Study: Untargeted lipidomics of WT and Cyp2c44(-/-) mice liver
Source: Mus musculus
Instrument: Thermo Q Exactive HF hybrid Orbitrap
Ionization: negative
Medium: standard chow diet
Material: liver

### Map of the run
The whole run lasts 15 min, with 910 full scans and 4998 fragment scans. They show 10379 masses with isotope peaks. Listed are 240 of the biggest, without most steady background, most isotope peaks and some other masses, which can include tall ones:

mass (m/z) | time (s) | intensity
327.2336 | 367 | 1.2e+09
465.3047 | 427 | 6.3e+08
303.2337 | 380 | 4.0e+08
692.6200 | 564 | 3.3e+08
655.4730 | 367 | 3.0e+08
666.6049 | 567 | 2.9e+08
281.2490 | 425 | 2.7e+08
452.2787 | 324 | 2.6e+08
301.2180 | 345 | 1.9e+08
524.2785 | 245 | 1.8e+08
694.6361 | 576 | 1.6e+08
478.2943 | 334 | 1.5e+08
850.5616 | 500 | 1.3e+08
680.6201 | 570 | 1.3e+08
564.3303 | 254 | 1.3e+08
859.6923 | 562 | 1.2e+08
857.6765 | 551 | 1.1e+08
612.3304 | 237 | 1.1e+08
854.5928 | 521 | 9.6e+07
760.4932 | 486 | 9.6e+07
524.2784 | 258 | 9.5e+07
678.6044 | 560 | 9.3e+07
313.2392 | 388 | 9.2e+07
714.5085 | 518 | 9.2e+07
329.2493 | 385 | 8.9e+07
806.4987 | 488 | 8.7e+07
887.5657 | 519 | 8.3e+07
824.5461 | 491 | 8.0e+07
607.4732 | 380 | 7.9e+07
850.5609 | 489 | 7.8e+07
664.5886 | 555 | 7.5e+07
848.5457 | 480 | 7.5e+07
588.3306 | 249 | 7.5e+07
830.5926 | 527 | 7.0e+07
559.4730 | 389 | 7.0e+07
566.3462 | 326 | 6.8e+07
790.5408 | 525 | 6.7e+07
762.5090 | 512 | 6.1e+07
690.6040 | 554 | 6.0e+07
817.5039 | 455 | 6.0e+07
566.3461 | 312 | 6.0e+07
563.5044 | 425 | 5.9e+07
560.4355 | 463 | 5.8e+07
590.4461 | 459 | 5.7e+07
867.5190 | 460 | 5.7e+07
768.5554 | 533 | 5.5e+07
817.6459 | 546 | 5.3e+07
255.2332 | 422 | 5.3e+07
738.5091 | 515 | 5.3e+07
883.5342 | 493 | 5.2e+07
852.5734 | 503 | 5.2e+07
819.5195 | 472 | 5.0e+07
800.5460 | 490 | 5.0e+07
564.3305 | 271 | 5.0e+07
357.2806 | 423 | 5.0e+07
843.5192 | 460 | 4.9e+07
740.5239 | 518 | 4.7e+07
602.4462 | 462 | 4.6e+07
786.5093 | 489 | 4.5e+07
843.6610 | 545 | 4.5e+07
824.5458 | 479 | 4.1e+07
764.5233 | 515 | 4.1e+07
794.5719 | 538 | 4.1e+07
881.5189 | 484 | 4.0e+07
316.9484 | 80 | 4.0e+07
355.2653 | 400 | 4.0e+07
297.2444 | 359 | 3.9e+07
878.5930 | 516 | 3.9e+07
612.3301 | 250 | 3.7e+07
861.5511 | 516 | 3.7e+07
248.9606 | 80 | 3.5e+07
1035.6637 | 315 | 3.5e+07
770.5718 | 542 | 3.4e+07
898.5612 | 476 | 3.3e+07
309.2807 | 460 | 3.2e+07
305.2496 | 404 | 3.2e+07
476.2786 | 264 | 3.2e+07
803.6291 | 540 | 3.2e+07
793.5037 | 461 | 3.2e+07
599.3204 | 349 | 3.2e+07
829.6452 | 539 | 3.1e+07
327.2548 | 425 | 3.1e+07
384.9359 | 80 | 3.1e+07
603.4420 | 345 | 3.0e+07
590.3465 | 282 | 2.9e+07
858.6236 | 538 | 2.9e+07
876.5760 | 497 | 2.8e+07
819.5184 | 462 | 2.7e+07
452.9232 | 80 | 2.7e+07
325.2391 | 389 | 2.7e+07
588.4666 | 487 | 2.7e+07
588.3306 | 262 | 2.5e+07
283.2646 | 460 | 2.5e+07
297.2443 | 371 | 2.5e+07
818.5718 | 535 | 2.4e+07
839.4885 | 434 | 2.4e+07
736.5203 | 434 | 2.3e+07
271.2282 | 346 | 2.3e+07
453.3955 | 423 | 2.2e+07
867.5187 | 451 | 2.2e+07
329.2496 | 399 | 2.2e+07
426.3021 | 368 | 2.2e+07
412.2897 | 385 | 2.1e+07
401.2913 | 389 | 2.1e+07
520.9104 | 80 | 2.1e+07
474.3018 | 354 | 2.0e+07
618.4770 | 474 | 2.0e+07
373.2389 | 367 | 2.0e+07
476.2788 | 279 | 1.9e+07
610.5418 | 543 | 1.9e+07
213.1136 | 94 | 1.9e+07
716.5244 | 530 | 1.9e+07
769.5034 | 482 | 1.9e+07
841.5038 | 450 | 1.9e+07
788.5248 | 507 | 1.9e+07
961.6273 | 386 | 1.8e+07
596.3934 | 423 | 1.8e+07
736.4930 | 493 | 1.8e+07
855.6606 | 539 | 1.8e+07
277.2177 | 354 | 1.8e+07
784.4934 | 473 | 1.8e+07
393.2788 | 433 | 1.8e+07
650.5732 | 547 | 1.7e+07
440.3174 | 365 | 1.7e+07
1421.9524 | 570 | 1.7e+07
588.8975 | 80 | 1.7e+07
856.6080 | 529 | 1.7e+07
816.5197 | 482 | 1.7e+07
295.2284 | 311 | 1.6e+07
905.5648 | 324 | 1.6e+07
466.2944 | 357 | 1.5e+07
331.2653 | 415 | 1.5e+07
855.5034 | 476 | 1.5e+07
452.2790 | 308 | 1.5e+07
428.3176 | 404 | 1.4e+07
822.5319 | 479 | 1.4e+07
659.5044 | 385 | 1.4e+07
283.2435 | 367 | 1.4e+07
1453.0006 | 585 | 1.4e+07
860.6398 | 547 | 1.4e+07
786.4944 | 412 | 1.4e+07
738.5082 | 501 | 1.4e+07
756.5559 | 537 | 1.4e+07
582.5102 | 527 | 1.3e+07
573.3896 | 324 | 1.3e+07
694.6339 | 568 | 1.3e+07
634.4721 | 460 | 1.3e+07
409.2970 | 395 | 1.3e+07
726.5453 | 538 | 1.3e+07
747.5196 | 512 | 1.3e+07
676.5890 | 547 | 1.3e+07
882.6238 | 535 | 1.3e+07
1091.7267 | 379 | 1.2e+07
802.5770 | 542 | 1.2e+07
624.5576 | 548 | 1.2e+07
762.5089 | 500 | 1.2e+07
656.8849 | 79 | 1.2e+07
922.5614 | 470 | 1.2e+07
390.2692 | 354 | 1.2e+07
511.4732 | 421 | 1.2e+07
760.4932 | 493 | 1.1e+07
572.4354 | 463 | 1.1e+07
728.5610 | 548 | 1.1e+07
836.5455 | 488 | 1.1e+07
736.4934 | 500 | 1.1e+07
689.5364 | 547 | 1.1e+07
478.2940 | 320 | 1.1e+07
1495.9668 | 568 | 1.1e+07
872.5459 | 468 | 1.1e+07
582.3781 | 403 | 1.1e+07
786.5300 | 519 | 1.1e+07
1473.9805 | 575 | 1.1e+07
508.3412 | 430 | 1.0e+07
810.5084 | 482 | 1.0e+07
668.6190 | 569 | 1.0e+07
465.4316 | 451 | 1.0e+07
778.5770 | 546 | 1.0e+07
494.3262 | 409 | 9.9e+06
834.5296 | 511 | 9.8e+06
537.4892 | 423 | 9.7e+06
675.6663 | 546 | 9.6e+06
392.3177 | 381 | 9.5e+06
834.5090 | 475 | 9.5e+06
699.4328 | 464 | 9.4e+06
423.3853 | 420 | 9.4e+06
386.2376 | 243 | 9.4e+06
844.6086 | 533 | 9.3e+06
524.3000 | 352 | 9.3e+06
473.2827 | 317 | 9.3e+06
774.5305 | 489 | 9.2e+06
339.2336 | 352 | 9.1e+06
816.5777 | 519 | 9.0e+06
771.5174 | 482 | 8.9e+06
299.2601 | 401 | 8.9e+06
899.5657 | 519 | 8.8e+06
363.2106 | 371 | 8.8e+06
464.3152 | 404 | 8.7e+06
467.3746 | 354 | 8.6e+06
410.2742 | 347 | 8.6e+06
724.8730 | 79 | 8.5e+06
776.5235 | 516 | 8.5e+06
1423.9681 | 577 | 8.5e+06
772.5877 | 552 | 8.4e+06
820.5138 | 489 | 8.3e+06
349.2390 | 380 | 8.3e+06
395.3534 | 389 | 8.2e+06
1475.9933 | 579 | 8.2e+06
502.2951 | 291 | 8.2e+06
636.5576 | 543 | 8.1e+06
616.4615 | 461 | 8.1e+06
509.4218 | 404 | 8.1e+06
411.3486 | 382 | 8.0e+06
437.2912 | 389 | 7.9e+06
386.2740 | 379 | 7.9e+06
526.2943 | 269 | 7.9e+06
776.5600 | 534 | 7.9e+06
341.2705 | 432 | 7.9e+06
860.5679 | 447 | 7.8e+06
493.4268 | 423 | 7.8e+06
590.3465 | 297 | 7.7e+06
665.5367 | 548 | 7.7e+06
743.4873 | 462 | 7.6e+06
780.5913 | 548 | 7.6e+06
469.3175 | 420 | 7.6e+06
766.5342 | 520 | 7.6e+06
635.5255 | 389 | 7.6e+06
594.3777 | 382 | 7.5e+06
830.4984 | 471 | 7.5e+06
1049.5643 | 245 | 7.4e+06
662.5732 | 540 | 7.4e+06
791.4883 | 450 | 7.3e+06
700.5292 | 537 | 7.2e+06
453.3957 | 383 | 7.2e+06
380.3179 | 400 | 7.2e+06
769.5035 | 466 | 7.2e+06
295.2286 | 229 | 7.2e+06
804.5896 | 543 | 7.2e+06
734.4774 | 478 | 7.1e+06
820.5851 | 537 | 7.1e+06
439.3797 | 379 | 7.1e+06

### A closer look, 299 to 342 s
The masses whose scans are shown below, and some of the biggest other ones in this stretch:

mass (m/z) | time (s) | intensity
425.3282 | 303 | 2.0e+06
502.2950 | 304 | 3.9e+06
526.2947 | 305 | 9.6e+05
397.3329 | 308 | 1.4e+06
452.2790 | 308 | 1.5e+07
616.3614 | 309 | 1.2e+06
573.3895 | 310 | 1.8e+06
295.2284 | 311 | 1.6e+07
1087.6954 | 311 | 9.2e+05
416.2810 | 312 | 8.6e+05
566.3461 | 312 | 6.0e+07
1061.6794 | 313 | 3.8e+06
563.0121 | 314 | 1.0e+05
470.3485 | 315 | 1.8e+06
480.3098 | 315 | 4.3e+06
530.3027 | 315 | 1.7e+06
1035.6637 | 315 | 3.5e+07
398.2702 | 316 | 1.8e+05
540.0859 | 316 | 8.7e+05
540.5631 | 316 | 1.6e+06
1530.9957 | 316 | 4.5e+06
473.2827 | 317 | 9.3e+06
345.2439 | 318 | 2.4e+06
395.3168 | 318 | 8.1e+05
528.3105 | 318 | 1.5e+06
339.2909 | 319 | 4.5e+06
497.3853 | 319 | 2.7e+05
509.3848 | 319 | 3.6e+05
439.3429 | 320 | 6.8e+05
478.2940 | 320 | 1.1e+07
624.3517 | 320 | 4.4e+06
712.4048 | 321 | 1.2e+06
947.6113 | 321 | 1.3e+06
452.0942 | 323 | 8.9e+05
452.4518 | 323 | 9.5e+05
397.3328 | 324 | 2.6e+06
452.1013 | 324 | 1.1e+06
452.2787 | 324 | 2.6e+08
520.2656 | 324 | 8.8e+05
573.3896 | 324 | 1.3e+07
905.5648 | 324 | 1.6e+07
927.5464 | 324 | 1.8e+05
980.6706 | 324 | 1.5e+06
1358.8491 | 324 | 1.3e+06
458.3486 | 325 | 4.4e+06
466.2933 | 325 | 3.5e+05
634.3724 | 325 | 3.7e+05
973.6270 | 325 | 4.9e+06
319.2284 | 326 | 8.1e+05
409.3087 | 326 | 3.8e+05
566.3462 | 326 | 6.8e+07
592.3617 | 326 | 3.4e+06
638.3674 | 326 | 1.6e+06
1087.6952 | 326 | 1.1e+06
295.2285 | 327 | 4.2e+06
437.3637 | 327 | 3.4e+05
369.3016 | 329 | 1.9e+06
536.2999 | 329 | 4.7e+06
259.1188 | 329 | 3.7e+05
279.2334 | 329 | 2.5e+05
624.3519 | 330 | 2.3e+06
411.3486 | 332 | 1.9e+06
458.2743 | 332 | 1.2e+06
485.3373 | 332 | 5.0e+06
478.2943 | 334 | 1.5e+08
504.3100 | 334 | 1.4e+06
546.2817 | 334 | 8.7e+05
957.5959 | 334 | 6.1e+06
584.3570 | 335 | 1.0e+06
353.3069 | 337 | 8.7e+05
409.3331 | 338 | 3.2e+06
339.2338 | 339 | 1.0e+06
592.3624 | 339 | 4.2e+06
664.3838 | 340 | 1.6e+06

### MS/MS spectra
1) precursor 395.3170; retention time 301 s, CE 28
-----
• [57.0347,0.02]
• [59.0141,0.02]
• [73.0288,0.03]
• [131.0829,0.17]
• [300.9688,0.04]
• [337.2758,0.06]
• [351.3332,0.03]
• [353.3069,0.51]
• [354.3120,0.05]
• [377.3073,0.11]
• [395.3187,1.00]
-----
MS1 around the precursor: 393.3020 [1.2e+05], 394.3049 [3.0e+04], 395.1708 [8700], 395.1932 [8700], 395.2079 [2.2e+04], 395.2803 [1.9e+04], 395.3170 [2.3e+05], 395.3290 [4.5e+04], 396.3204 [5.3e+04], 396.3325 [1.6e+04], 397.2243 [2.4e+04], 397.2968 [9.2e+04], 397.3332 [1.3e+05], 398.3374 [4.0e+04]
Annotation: Composition C24H43O4-; not identified further. Confidence 1.00.
Fragment ions:
- 57.0347 = C3H5O-
- 59.0141 = C2H3O2-
- 73.0288 = C3H5O2-
- 337.2758 = C21H37O3- (loss of C3H6O)
- 353.3069 = C22H41O3- (loss of C2H2O)
- 377.3073 = C24H41O3- (loss of H2O)
- 395.3187 = C24H43O4- precursor

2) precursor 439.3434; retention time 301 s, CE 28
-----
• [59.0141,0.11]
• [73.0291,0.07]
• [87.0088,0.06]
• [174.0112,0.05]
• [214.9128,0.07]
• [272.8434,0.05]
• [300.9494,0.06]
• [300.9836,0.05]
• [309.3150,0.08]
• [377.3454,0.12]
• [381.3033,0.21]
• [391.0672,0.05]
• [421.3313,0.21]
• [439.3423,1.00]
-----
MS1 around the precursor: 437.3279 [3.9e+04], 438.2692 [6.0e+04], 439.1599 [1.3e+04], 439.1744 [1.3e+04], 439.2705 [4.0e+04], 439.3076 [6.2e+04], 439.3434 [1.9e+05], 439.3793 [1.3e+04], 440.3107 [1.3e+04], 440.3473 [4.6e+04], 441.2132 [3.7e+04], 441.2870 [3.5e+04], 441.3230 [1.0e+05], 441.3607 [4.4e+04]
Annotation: Composition C26H47O5-; not identified further. This scan alone may not settle the call.

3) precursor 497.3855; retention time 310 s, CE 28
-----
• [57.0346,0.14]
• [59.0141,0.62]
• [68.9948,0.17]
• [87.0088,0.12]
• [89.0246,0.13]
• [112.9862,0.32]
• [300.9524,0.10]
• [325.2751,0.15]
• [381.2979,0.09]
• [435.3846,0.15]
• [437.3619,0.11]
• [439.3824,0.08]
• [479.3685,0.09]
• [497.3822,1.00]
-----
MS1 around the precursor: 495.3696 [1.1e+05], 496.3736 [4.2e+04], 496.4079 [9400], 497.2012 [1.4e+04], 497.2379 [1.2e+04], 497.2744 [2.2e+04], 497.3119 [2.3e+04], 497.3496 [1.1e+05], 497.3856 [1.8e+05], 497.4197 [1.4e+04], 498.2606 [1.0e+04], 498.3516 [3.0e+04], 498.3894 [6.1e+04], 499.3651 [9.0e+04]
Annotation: Fragments with one fitting formula: 89.0246 C3H5O3-, 87.0088 C3H3O3-, 59.0141 C2H3O2-, 57.0346 C3H5O-. Formula: undetermined. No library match. The spectrum may be mixed.

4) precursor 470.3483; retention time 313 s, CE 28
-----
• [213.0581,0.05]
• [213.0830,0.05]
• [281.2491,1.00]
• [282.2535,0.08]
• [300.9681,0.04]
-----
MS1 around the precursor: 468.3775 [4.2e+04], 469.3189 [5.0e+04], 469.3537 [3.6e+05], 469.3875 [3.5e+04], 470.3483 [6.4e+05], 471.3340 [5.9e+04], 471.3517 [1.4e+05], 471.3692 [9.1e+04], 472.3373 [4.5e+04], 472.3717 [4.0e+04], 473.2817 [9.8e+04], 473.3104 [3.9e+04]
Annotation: Tentative formulas, best first: C26H48NO6-, score 0.48. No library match.

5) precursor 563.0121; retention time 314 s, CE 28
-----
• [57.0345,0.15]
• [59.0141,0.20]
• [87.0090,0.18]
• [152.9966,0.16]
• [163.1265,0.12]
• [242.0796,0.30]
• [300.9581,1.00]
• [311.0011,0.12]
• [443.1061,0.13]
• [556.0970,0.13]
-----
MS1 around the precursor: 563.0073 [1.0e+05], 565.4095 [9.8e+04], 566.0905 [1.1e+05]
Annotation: Fragments with one fitting formula: 87.0090 C3H3O3-, 59.0141 C2H3O2-, 57.0345 C3H5O-. Formula: undetermined. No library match.

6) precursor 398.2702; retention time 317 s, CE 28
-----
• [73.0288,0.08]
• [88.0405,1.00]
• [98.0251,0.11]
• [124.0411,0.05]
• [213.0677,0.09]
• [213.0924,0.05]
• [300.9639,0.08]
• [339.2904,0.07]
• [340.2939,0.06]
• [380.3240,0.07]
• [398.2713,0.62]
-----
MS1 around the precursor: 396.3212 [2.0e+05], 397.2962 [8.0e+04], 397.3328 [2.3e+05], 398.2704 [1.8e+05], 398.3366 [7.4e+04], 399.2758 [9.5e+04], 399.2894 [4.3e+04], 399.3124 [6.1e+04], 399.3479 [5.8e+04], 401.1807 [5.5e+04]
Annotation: Tentative formulas, best first: C25H36NO3-, score 0.89. If right, neutral C25H37NO3, [M-H]-. If C25H36NO3-: fragment formulas: 213.0924 C14H13O2-, 124.0411 C6H6NO2-, 98.0251 C4H4NO2-, 88.0405 C3H6NO2-, 73.0288 C3H5O2-. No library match.

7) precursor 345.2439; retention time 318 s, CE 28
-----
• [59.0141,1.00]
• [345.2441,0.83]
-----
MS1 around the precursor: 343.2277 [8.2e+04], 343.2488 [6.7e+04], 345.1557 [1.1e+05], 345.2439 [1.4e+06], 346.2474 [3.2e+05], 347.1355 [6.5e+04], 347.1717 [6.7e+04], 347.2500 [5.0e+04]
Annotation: Tentative composition C22H33O3-. Confidence 0.56.
Fragment ions:
- 59.0141 = C2H3O2-
- 345.2441 = C22H33O3- precursor

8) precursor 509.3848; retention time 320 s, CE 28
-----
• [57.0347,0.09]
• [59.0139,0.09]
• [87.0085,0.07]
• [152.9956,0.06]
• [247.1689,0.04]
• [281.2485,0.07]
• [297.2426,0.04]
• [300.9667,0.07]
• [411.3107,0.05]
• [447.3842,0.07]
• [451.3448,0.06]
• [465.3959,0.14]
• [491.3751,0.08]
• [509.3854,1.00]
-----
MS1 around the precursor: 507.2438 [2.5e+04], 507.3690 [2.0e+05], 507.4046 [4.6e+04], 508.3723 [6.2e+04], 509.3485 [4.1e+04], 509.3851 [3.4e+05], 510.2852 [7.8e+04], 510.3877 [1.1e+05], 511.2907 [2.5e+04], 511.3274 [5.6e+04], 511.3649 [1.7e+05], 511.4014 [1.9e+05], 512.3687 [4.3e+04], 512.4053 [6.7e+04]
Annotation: Tentative composition C30H53O6-. Confidence 0.51.
Fragment ions:
- 57.0347 = C3H5O-
- 59.0139 = C2H3O2-
- 87.0085 = C3H3O3-
- 281.2485 = C18H33O2-
- 411.3107 = C24H43O5- (loss of C6H10O)
- 447.3842 = C29H51O3- (loss of CH2O3)
- 451.3448 = C27H47O5- (loss of C3H6O)
- 465.3959 = C29H53O4- (loss of CO2)
- 491.3751 = C30H51O5- (loss of H2O)
- 509.3854 = C30H53O6- precursor

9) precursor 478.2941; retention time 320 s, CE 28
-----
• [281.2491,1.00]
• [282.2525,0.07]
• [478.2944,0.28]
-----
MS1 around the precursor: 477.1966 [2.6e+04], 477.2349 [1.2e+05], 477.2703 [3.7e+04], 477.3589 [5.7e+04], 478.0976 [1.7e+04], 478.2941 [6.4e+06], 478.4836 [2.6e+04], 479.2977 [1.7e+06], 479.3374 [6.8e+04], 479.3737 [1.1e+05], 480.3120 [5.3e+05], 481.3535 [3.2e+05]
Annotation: lysophosphatidylethanolamine; LPE 18:1; C23H46NO7P; [M-H]-. The chain is known only by its carbons and double bonds.
Fragment ions:
- 281.2491 = C18H33O2-
- 478.2944 = C23H45NO7P- precursor

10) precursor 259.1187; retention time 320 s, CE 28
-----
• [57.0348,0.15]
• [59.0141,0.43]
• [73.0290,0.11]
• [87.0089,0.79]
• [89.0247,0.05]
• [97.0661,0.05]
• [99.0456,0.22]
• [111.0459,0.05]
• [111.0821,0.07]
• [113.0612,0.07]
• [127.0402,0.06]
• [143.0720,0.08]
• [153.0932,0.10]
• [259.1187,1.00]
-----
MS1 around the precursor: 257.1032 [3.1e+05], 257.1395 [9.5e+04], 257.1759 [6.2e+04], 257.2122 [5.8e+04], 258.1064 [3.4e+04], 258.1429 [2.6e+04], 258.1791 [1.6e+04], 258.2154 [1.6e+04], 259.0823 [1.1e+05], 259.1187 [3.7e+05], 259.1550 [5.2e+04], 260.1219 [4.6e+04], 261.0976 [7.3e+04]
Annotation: Composition C12H19O6-; not identified further. Confidence 1.00.
Fragment ions:
- 57.0348 = C3H5O-
- 59.0141 = C2H3O2-
- 73.0290 = C3H5O2-
- 87.0089 = C3H3O3-
- 89.0247 = C3H5O3-
- 97.0661 = C6H9O-
- 99.0456 = C5H7O2-
- 111.0459 = C6H7O2-
- 111.0821 = C7H11O-
- 113.0612 = C6H9O2-
- 127.0402 = C6H7O3-
- 143.0720 = C7H11O3-
- 153.0932 = C9H13O2-
- 259.1187 = C12H19O6- precursor

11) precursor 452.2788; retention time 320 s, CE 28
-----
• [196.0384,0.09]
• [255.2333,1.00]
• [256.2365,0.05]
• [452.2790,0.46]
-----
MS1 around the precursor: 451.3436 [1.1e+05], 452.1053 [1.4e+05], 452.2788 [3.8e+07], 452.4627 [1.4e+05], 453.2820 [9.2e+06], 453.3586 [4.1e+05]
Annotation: Lipid: LPE 16:0 (C21H44NO7P, [M-H]-).
Fragment ions:
- 196.0384 = C5H11NO5P-
- 255.2333 = C16H31O2-
- 452.2790 = C21H43NO7P- precursor

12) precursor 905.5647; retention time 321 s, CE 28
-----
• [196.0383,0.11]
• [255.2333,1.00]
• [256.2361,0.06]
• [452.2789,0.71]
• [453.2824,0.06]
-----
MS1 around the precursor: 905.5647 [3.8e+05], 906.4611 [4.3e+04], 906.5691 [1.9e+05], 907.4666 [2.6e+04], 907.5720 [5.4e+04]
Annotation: Elutes with scan 11, and together they fit one molecule, C21H44NO7P, as [M-H]- there and [2M-H]- here. The ion is then C42H87N2O14P2-.
Fragment ions:
- 196.0383 = C5H11NO5P-
- 255.2333 = C16H31O2-
- 452.2789 = C21H43NO7P-

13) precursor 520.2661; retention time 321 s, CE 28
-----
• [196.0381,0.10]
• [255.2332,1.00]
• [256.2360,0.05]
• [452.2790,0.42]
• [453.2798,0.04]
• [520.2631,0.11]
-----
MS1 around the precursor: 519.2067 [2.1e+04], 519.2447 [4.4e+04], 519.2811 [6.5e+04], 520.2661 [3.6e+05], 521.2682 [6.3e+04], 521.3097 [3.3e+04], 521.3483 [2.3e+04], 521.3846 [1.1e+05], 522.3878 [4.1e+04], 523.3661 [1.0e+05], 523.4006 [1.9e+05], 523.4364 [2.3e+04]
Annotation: Comes out with scan 11, and together they fit one molecule, C21H44NO7P, as [M-H]- there and [M-H+HCOONa]- here. That would make the ion C22H44NNaO9P-.
Fragment ions:
- 255.2332 = C16H31O2-
- 452.2790 = C21H43NO7P- (loss of CHNaO2)
- 520.2631 = C22H44NNaO9P- precursor

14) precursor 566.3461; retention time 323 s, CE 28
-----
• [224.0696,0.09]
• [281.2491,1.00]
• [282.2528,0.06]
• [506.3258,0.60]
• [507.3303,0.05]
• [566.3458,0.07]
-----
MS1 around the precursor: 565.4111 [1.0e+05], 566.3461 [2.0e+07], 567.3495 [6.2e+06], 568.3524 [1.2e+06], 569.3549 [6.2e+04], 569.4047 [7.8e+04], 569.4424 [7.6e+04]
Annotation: [M+HCOO]- of LPC 18:1, C26H52NO7P (rule-based lipid annotation).
Fragment ions:
- 224.0696 = C7H15NO5P-
- 281.2491 = C18H33O2-
- 506.3258 = C25H49NO7P- (loss of C2H4O2)
- 566.3458 = C27H53NO9P- precursor

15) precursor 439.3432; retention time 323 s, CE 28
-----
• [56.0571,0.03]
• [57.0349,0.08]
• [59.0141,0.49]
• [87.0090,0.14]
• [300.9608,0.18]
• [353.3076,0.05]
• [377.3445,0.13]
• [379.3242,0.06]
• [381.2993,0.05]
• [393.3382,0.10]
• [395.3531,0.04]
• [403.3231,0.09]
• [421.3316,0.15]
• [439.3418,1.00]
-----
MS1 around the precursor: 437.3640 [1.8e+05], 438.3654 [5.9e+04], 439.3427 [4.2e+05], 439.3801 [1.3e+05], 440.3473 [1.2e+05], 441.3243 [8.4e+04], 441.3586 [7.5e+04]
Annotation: Composition C26H47O5-; not identified further. Confidence 0.96.
Fragment ions:
- 57.0349 = C3H5O-
- 59.0141 = C2H3O2-
- 87.0090 = C3H3O3-
- 353.3076 = C22H41O3- (loss of C4H6O2)
- 377.3445 = C25H45O2- (loss of CH2O3)
- 393.3382 = C25H45O3- (loss of CH2O2)
- 395.3531 = C25H47O3- (loss of CO2)
- 403.3231 = C26H43O3- (loss of 2 H2O)
- 421.3316 = C26H45O4- (loss of H2O)
- 439.3418 = C26H47O5- precursor

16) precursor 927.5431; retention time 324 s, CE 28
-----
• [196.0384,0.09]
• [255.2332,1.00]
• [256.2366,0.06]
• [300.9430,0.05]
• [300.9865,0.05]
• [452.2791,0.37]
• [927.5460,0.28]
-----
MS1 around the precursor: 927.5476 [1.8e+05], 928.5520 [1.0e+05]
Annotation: Appears at about the same time as scan 11, and together they fit one molecule, C21H44NO7P, as [M-H]- there and [2M+Na-2H]- here. That would make the ion C42H86N2NaO14P2-.
Fragment ions:
- 255.2332 = C16H31O2-
- 927.5460 = C42H86N2NaO14P2- precursor

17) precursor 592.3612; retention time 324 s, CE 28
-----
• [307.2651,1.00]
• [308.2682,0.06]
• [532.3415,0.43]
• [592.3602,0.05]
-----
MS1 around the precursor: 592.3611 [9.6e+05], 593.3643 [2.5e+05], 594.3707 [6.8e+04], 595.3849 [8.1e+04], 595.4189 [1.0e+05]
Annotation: Fragments are those of a lysophosphatidylcholine. Mass fits LPC 20:2, C28H54NO7P, as [M+HCOO]-. Double-bond position and branching are not determined.
Fragment ions:
- 307.2651 = C20H35O2-
- 532.3415 = C27H51NO7P- (loss of C2H4O2)
- 592.3602 = C29H55NO9P- precursor

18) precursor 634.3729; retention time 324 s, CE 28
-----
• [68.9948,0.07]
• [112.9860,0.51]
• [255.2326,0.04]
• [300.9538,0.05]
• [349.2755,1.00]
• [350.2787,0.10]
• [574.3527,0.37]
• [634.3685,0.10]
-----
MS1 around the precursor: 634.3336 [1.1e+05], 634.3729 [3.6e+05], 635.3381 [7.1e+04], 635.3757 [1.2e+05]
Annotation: Ion C31H57NO10P-, likely [M+HCOO]- of C30H56NO8P; structure open. Confidence 0.93. Likely class: Glycerophospholipids.
Fragment ions:
- 255.2326 = C16H31O2-
- 349.2755 = C22H37O3-
- 574.3527 = C29H53NO8P- (loss of C2H4O2)
- 634.3685 = C31H57NO10P- precursor
Chance of each structure for C30H56NO8P [M+HCOO]-:
- CCCCCc1oc(CCCCCCCCCCC(=O)OCC(O)COP(=O)([O-])OCC[N+](C)(C)C)c(C)c1C (in silico) (11%)
- CCCCCc1oc(CCCCCCCCCCC(=O)OC(CO)COP(=O)([O-])OCC[N+](C)(C)C)c(C)c1C (in silico) (3%)
- not listed (86%)

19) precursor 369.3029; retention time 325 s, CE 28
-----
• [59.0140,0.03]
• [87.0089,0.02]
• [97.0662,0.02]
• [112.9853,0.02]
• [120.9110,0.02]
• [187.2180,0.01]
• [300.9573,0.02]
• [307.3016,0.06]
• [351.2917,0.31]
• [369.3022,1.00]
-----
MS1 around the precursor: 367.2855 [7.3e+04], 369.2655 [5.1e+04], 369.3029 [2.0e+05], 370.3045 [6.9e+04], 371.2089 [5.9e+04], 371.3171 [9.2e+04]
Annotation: Composition C22H41O4-; not identified further. Confidence 1.00. Likely class: Fatty Acyls.
Fragment ions:
- 59.0140 = C2H3O2-
- 87.0089 = C3H3O3-
- 97.0662 = C6H9O-
- 307.3016 = C21H39O- (loss of CH2O3)
- 351.2917 = C22H39O3- (loss of H2O)
- 369.3022 = C22H41O4- precursor

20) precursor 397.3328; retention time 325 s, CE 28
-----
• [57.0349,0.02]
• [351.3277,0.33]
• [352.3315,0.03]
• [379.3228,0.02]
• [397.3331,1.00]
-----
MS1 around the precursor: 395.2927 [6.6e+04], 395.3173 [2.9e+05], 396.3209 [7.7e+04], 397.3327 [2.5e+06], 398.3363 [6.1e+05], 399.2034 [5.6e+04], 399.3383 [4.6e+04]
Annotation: Composition C24H45O4-; not identified further. Confidence 1.00.
Fragment ions:
- 57.0349 = C3H5O-
- 351.3277 = C23H43O2- (loss of CH2O2)
- 379.3228 = C24H43O3- (loss of H2O)
- 397.3331 = C24H45O4- precursor

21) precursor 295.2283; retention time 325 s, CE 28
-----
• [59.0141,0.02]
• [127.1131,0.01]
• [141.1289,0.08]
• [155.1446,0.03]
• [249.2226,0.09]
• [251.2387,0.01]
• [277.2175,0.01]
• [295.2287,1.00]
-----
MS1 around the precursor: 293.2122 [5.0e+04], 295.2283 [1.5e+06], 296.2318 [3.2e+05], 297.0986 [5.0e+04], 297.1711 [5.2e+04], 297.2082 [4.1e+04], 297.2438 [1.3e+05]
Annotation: FA 18:2;O, C18H32O3, [M-H]- (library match). (fatty acid).
Fragment ions:
- 127.1131 = C8H15O-
- 141.1289 = C9H17O-
- 155.1446 = C10H19O-
- 249.2226 = C17H29O- (loss of CH2O2)
- 277.2175 = C18H29O2- (loss of H2O)
- 295.2287 = C18H31O3- precursor

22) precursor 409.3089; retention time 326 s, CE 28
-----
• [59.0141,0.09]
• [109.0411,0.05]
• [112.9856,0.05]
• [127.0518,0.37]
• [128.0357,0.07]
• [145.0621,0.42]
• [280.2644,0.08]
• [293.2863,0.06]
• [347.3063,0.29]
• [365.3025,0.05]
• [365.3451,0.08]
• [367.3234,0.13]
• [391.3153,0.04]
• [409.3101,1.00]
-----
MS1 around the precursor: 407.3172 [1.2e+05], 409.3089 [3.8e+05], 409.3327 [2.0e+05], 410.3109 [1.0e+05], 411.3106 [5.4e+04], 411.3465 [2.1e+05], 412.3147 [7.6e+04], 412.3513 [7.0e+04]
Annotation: Tentatively the lipid FA 18:1 amide of glutamine (C23H42N2O4, [M-H]-). Confidence 0.58.
Fragment ions:
- 59.0141 = C2H3O2-
- 109.0411 = C5H5N2O-
- 127.0518 = C5H7N2O2-
- 128.0357 = C5H6NO3-
- 145.0621 = C5H9N2O3-
- 280.2644 = C18H34NO-
- 293.2863 = C20H37O-
- 347.3063 = C22H39N2O- (loss of CH2O3)
- 409.3101 = C23H41N2O4- precursor

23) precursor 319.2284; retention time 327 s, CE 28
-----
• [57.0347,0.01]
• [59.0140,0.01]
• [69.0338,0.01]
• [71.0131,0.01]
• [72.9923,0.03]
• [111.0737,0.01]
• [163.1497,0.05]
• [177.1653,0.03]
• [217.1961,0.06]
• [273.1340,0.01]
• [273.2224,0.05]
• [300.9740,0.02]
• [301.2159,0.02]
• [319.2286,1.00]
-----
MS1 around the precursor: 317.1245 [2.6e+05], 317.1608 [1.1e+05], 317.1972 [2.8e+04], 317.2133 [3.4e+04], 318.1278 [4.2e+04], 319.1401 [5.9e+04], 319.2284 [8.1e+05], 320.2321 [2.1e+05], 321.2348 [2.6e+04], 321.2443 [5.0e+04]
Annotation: Composition C20H31O3-; not identified further. Confidence 1.00.
Fragment ions:
- 57.0347 = C3H5O-
- 59.0140 = C2H3O2-
- 69.0338 = C4H5O-
- 71.0131 = C3H3O2-
- 72.9923 = C2HO3-
- 163.1497 = C12H19-
- 177.1653 = C13H21-
- 217.1961 = C16H25-
- 273.2224 = C19H29O- (loss of CH2O2)
- 319.2286 = C20H31O3- precursor

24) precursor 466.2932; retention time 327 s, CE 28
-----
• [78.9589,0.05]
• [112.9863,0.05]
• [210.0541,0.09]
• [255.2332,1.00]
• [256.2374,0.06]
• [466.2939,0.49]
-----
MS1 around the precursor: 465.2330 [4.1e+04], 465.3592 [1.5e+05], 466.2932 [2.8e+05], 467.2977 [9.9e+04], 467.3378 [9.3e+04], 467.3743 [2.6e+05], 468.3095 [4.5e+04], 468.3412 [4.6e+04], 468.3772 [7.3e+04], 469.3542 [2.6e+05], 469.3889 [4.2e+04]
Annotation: Ion C22H45NO7P-, likely [M-H]- of C22H46NO7P; structure open. Confidence 0.96. Likely class: Glycerophospholipids.
Fragment ions:
- 78.9589 = O3P-
- 210.0541 = C6H13NO5P-
- 255.2332 = C16H31O2-
- 466.2939 = C22H45NO7P- precursor
Chance of each structure for C22H46NO7P [M-H]-:
- CCCCCCCCCCCCCCCC(=O)OCC(O)COP(=O)(O)OCCNC (in silico) (20%)
- 1-(2-methoxy-5Z-hexadecenyl)-glycero-3-phosphoethanolamine, CCCCCCCCCCC=CCCC(COCC(O)COP(=O)(O)OCCN)OC (5%)
- CCCCCCCCCCCCCCCC(=O)OCC(COP(=O)(O)OCCN)OC (4%)
- not listed (71%)

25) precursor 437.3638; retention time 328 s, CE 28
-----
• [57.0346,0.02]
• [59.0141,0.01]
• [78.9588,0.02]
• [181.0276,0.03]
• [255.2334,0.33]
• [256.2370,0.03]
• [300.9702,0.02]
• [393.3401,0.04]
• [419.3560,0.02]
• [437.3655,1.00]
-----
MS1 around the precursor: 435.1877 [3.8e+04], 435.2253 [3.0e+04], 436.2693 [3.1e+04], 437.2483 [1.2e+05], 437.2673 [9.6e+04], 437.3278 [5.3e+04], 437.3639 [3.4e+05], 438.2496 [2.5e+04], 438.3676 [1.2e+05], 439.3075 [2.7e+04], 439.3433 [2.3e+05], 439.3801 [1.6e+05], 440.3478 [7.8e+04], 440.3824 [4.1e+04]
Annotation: Composition C27H49O4-; not identified further. This scan alone may not settle the call. Confidence 0.97.
Fragment ions:
- 57.0346 = C3H5O-
- 59.0141 = C2H3O2-
- 255.2334 = C16H31O2-
- 437.3655 = C27H49O4- precursor

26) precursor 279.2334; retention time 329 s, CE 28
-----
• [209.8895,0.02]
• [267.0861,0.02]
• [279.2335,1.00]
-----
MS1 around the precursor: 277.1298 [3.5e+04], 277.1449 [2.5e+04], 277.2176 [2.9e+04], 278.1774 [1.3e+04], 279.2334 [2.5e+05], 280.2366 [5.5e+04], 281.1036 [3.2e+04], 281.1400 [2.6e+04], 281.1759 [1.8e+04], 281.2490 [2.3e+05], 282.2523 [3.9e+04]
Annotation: Tentative composition C18H31O2-. This scan alone may not settle the call.

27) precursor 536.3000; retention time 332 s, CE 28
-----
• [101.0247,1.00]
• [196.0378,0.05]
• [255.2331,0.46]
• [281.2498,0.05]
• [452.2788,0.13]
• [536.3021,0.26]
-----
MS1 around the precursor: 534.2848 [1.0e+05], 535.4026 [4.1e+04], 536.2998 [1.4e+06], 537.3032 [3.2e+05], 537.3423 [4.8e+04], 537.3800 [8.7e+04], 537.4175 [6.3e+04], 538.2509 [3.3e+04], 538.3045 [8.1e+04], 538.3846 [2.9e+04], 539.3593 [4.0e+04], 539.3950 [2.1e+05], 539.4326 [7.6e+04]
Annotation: Probably PE 20:1;O, C25H48NO9P, as [M-H]-. Confidence 0.78.
Fragment ions:
- 101.0247 = C4H5O3-
- 196.0378 = C5H11NO5P-
- 255.2331 = C16H31O2-
- 281.2498 = C18H33O2-
- 452.2788 = C21H43NO7P- (loss of C4H4O2)
- 536.3021 = C25H47NO9P- precursor

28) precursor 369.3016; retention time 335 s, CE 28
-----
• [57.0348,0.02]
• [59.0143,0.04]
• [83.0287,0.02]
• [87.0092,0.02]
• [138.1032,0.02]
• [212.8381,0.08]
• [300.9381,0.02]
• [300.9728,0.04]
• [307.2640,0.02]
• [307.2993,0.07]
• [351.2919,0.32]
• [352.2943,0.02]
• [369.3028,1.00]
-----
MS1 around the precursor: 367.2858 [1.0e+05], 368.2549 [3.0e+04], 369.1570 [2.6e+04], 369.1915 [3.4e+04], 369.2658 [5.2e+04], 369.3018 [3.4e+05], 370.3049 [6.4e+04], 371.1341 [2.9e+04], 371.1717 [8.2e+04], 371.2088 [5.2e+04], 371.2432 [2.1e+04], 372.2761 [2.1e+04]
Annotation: Composition C22H41O4-; not identified further. Confidence 0.98. Likely class: Fatty Acyls. This scan alone may not settle the call.
Fragment ions:
- 57.0348 = C3H5O-
- 59.0143 = C2H3O2-
- 87.0092 = C3H3O3-
- 307.2640 = C20H35O2- (loss of C2H6O2)
- 351.2919 = C22H39O3- (loss of H2O)
- 369.3028 = C22H41O4- precursor

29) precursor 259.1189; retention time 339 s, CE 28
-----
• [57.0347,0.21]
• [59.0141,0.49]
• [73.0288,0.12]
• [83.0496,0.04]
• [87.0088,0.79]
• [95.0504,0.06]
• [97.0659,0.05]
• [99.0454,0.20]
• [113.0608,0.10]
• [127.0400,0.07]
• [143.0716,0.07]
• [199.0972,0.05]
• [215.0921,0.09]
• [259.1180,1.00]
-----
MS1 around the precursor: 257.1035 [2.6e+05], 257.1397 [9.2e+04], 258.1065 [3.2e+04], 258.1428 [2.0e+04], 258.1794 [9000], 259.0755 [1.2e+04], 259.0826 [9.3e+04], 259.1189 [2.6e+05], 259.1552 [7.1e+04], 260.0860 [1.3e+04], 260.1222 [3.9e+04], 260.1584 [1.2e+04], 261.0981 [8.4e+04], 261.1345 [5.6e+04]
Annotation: Composition C12H19O6-; not identified further. Confidence 1.00.
Fragment ions:
- 57.0347 = C3H5O-
- 59.0141 = C2H3O2-
- 73.0288 = C3H5O2-
- 83.0496 = C5H7O-
- 87.0088 = C3H3O3-
- 95.0504 = C6H7O-
- 97.0659 = C6H9O-
- 99.0454 = C5H7O2-
- 113.0608 = C6H9O2-
- 127.0400 = C6H7O3-
- 143.0716 = C7H11O3-
- 199.0972 = C10H15O4- (loss of C2H4O2)
- 215.0921 = C10H15O5- (loss of C2H4O)
- 259.1180 = C12H19O6- precursor

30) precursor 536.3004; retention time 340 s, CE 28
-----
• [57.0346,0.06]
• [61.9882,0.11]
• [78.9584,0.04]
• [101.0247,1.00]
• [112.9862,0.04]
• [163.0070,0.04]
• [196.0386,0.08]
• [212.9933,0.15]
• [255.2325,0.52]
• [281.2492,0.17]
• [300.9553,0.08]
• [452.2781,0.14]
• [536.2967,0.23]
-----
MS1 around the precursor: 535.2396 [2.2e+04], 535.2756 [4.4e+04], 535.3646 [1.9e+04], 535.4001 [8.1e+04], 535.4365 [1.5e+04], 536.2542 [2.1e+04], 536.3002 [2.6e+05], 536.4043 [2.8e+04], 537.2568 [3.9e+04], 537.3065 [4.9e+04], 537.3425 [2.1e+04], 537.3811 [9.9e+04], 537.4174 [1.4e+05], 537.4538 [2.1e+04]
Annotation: Composition C25H47NO9P-; not identified further. Confidence 1.00. Likely class: Glycerophospholipids.
Fragment ions:
- 57.0346 = C3H5O-
- 78.9584 = O3P-
- 101.0247 = C4H5O3-
- 196.0386 = C5H11NO5P-
- 255.2325 = C16H31O2-
- 281.2492 = C18H33O2-
- 452.2781 = C21H43NO7P- (loss of C4H4O2)
- 536.2967 = C25H47NO9P- precursor

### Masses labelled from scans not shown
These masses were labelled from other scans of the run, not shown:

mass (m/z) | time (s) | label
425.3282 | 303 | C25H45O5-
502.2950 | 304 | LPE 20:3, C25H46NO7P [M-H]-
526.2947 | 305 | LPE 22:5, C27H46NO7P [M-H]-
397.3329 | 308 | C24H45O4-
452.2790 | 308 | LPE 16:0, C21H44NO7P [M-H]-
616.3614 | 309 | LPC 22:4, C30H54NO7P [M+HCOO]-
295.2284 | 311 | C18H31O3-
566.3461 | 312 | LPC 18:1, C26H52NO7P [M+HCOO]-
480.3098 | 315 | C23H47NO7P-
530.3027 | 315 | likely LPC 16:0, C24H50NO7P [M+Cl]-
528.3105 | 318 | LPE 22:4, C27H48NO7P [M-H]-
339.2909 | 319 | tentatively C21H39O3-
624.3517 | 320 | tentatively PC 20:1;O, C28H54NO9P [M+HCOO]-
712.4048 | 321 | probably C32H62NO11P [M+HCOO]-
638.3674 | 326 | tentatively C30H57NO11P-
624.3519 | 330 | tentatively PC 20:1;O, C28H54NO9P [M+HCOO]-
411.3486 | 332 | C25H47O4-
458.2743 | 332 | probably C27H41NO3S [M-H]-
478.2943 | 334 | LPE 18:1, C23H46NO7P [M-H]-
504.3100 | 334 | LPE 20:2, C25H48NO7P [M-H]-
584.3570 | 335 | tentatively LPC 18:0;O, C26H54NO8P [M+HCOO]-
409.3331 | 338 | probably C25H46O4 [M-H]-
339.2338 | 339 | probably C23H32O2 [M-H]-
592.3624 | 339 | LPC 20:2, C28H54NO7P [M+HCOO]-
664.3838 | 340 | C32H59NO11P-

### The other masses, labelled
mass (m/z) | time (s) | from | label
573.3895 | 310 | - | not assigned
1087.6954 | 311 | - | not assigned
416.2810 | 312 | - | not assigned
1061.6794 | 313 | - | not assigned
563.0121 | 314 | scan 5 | not assigned
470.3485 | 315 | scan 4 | not assigned
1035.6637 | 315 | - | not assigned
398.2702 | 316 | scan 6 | not assigned
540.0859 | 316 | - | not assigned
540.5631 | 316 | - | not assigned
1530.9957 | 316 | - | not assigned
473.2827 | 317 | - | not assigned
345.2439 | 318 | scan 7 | tentatively C22H33O3-
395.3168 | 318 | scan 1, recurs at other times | C24H43O4- (perhaps background, or a peak's tail)
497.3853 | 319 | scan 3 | not assigned
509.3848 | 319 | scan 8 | tentatively C30H53O6-
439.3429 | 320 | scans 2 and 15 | probably C26H47O5-
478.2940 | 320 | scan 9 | LPE 18:1, C23H46NO7P [M-H]-
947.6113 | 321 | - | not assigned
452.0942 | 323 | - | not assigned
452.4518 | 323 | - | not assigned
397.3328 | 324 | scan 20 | C24H45O4-
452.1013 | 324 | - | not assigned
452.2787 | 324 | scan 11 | LPE 16:0, C21H44NO7P [M-H]-
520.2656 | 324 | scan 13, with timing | probably [M-H+HCOONa]- of the molecule that gives 452.2787 (LPE 16:0)
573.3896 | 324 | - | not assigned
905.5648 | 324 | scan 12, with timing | probably [2M-H]- of the molecule that gives 452.2787 (LPE 16:0)
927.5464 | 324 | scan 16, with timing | probably [2M+Na-2H]- of the molecule that gives 452.2787 (LPE 16:0)
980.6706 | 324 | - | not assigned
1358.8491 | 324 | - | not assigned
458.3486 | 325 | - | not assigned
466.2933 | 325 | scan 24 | probably C22H46NO7P [M-H]-
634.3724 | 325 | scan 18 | probably C30H56NO8P [M+HCOO]-
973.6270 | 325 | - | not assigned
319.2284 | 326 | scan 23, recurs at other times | C20H31O3- (perhaps background, or a peak's tail)
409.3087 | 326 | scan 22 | tentatively FA 18:1 amide of glutamine, C23H42N2O4 [M-H]-
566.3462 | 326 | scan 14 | LPC 18:1, C26H52NO7P [M+HCOO]-
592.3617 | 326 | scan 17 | LPC 20:2, C28H54NO7P [M+HCOO]-
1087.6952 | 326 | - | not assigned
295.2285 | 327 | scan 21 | putatively FA 18:2;O, C18H32O3 [M-H]-
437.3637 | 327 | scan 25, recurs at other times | probably C27H49O4- (perhaps background, or a peak's tail)
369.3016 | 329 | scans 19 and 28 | C22H41O4-
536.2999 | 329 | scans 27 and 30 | likely PE 20:1;O, C25H48NO9P [M-H]-
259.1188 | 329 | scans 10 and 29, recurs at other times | C12H19O6- (perhaps background, or a peak's tail)
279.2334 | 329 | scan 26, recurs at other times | tentatively C18H31O2- (perhaps background, or a peak's tail)
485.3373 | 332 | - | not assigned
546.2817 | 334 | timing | probably [M-H+HCOONa]- of the molecule that gives 478.2943 (LPE 18:1)
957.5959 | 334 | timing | probably [2M-H]- of the molecule that gives 478.2943 (LPE 18:1)
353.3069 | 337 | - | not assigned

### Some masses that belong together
- At 324 s, 4 masses probably come from one molecule, LPE 16:0 (C21H44NO7P): 452.2787 [M-H]-, 520.2656 [M-H+HCOONa]-, 905.5648 [2M-H]- and 927.5464 [2M+Na-2H]-.
- At 334 s, 3 masses probably come from one molecule, LPE 18:1 (C23H46NO7P): 478.2943 [M-H]-, 546.2817 [M-H+HCOONa]- and 957.5959 [2M-H]-.